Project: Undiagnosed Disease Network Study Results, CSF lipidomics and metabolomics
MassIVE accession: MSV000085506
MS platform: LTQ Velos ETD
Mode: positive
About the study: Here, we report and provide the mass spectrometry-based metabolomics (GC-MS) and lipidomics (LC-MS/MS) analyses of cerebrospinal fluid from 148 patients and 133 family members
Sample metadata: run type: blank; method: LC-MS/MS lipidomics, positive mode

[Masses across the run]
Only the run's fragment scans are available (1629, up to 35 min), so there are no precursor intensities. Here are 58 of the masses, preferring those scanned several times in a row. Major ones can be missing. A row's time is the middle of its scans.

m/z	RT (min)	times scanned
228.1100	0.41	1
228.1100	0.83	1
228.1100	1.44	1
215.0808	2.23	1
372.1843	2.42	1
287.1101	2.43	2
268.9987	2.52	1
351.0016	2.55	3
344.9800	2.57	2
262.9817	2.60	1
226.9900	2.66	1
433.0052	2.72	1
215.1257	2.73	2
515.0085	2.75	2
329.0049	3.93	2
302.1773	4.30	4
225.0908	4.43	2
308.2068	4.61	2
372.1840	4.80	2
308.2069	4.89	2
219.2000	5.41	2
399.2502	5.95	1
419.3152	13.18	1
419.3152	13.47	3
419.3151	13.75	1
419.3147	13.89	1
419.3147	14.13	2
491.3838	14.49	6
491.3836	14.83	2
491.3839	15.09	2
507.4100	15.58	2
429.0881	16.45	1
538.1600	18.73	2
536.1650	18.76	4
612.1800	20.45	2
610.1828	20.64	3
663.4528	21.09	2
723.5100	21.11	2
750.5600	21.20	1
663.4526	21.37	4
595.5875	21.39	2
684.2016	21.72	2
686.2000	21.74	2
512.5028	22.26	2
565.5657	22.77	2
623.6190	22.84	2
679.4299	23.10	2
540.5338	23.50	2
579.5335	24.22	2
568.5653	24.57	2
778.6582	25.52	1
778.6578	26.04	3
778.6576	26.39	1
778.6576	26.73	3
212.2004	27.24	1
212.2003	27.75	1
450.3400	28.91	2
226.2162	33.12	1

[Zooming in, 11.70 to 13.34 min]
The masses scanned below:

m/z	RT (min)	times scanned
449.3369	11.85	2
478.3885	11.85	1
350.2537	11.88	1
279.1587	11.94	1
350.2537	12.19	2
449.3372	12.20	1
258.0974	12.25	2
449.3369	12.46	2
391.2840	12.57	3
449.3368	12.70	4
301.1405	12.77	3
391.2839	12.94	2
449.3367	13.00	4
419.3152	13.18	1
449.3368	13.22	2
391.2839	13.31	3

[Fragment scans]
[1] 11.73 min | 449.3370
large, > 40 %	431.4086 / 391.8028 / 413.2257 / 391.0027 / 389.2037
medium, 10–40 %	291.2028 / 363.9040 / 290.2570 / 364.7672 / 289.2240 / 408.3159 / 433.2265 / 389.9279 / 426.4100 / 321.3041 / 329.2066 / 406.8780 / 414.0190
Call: Best ion formula, uncertain: C26H45N2O4+. This scan alone may not settle the call. Much of the strong signal is not assigned to this ion.

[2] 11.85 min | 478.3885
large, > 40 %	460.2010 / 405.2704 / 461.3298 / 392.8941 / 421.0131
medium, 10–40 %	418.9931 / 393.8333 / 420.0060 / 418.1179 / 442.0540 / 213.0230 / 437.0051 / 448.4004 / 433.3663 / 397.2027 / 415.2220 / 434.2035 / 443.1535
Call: Neutral losses: CH3NO to 433.3663.

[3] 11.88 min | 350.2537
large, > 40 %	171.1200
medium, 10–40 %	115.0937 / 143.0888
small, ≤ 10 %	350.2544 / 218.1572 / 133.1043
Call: Formula candidates: C21H36NOS+ 0.34.

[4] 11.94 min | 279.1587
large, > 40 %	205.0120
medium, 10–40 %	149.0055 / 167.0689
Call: Ion formula C16H23O4+; adduct and structure open. This scan alone may not settle the call. Much of the strong signal is not assigned to this ion.

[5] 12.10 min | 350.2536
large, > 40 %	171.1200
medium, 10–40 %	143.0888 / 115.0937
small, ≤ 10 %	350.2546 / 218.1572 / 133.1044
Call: Formula candidates: C21H36NOS+ 0.37.

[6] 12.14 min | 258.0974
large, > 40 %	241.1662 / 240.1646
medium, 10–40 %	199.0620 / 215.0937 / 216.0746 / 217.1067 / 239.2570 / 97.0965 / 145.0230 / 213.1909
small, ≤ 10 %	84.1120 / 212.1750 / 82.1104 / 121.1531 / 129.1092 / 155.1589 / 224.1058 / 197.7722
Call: Unassigned.

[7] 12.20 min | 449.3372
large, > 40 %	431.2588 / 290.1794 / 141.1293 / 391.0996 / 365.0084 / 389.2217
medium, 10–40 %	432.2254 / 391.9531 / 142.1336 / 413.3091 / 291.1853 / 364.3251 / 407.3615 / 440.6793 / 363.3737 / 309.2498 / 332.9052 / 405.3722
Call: Best ion formula, uncertain: C26H45N2O4+. This scan alone may not settle the call. Much of the strong signal is not assigned to this ion.

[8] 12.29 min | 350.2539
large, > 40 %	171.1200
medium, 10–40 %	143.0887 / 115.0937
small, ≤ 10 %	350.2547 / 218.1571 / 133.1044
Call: Formula candidates: C21H36NOS+ 0.30.

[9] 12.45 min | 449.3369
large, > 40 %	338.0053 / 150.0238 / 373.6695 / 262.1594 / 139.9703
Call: Best ion formula, uncertain: C26H45N2O4+. This scan alone may not settle the call.

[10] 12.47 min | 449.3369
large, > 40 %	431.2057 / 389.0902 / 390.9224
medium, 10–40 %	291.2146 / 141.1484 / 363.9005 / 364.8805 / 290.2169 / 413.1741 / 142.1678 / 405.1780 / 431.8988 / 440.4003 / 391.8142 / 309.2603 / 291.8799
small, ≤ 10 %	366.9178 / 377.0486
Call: Best ion formula, uncertain: C26H45N2O4+. This scan alone may not settle the call. Much of the strong signal is not assigned to this ion.

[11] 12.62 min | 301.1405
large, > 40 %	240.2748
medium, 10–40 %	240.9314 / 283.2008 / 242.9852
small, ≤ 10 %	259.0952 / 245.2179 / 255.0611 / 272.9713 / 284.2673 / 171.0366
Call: Best ion formula, uncertain: C16H22NaO4+. This scan alone may not settle the call.

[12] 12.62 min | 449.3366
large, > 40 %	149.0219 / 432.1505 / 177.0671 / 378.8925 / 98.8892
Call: Best ion formula, uncertain: C26H45N2O4+. This scan alone may not settle the call.

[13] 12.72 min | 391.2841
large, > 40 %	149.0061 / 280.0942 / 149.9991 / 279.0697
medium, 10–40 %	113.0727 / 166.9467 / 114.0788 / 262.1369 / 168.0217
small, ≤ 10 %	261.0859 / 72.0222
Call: Ion formula C24H39O4+; adduct and structure open. This scan alone may not settle the call. Much of the strong signal is not assigned to this ion.

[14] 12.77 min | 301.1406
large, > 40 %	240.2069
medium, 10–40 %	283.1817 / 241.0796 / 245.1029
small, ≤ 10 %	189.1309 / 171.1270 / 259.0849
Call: Best ion formula, uncertain: C16H22NaO4+. This scan alone may not settle the call.

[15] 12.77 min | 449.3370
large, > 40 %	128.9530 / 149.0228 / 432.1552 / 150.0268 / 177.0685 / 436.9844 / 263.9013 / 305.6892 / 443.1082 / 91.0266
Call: Best ion formula, uncertain: C26H45N2O4+. This scan alone may not settle the call.

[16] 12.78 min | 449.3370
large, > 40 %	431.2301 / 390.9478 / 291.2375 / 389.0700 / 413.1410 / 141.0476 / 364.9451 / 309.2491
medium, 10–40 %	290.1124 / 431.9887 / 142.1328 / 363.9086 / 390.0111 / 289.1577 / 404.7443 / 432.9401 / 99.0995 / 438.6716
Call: Best ion formula, uncertain: C26H45N2O4+. This scan alone may not settle the call. Much of the strong signal is not assigned to this ion.

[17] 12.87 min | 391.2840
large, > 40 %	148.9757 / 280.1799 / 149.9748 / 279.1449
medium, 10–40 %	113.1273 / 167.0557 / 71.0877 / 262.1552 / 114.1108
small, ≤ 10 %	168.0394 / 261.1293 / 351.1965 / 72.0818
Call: Best ion formula, uncertain: C24H39O4+. This scan alone may not settle the call. Much of the strong signal is not assigned to this ion.

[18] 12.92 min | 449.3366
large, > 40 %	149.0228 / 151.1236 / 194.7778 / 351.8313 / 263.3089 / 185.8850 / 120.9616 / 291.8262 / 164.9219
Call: Best ion formula, uncertain: C26H45N2O4+. This scan alone may not settle the call.

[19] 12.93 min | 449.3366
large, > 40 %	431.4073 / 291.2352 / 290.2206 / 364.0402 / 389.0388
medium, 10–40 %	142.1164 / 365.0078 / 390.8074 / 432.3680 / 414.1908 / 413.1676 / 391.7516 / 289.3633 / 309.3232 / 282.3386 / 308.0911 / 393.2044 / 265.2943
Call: Best ion formula, uncertain: C26H45N2O4+. This scan alone may not settle the call. Much of the strong signal is not assigned to this ion.

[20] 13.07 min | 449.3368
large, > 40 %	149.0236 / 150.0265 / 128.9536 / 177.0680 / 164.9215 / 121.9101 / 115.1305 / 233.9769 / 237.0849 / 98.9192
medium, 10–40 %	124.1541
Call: Best ion formula, uncertain: C26H45N2O4+. This scan alone may not settle the call.

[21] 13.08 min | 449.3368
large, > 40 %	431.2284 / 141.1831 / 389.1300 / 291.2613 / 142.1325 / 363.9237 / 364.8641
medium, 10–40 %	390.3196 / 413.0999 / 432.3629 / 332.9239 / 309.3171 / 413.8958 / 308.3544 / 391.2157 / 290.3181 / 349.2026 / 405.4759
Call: Best ion formula, uncertain: C26H45N2O4+. This scan alone may not settle the call. Much of the strong signal is not assigned to this ion.

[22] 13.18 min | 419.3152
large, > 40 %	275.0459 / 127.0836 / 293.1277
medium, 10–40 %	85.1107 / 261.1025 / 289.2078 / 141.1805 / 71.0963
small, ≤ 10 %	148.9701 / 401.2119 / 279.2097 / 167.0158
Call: Best ion formula, uncertain: C26H43O4+. This scan alone may not settle the call. Much of the strong signal is not assigned to this ion.

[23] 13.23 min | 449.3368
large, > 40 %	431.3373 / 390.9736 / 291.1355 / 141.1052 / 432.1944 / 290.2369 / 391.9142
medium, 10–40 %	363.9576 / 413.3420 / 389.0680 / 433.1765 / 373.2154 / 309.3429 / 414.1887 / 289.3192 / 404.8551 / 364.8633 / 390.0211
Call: Best ion formula, uncertain: C26H45N2O4+. This scan alone may not settle the call. Much of the strong signal is not assigned to this ion.

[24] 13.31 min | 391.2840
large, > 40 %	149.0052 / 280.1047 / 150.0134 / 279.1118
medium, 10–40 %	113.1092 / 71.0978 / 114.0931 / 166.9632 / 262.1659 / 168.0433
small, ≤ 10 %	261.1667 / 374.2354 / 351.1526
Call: Best ion formula, uncertain: C24H39O4+. This scan alone may not settle the call. Much of the strong signal is not assigned to this ion.

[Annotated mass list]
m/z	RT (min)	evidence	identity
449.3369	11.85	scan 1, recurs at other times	tentatively C26H45N2O4+ (the spectrum may be mixed) (perhaps background, or a peak's tail)
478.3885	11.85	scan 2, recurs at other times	unknown (perhaps background, or a peak's tail)
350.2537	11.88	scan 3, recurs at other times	unknown (perhaps background, or a peak's tail)
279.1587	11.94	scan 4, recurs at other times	probably C16H23O4+ (the spectrum may be mixed) (perhaps background, or a peak's tail)
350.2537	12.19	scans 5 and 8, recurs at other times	unknown (perhaps background, or a peak's tail)
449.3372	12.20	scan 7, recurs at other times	tentatively C26H45N2O4+ (the spectrum may be mixed) (perhaps background, or a peak's tail)
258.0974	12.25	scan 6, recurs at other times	unknown (perhaps background, or a peak's tail)
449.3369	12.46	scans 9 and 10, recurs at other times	tentatively C26H45N2O4+ (perhaps background, or a peak's tail)
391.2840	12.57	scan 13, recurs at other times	probably C24H39O4+ (the spectrum may be mixed) (perhaps background, or a peak's tail)
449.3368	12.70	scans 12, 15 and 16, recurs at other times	tentatively C26H45N2O4+ (perhaps background, or a peak's tail)
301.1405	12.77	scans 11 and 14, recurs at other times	tentatively C16H22NaO4+ (perhaps background, or a peak's tail)
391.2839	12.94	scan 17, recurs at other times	tentatively C24H39O4+ (the spectrum may be mixed) (perhaps background, or a peak's tail)
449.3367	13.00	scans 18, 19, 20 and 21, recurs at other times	tentatively C26H45N2O4+ (perhaps background, or a peak's tail)
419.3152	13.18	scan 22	tentatively C26H43O4+ (the spectrum may be mixed)
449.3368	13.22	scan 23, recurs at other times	tentatively C26H45N2O4+ (the spectrum may be mixed) (perhaps background, or a peak's tail)
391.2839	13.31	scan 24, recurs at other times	tentatively C24H39O4+ (the spectrum may be mixed) (perhaps background, or a peak's tail)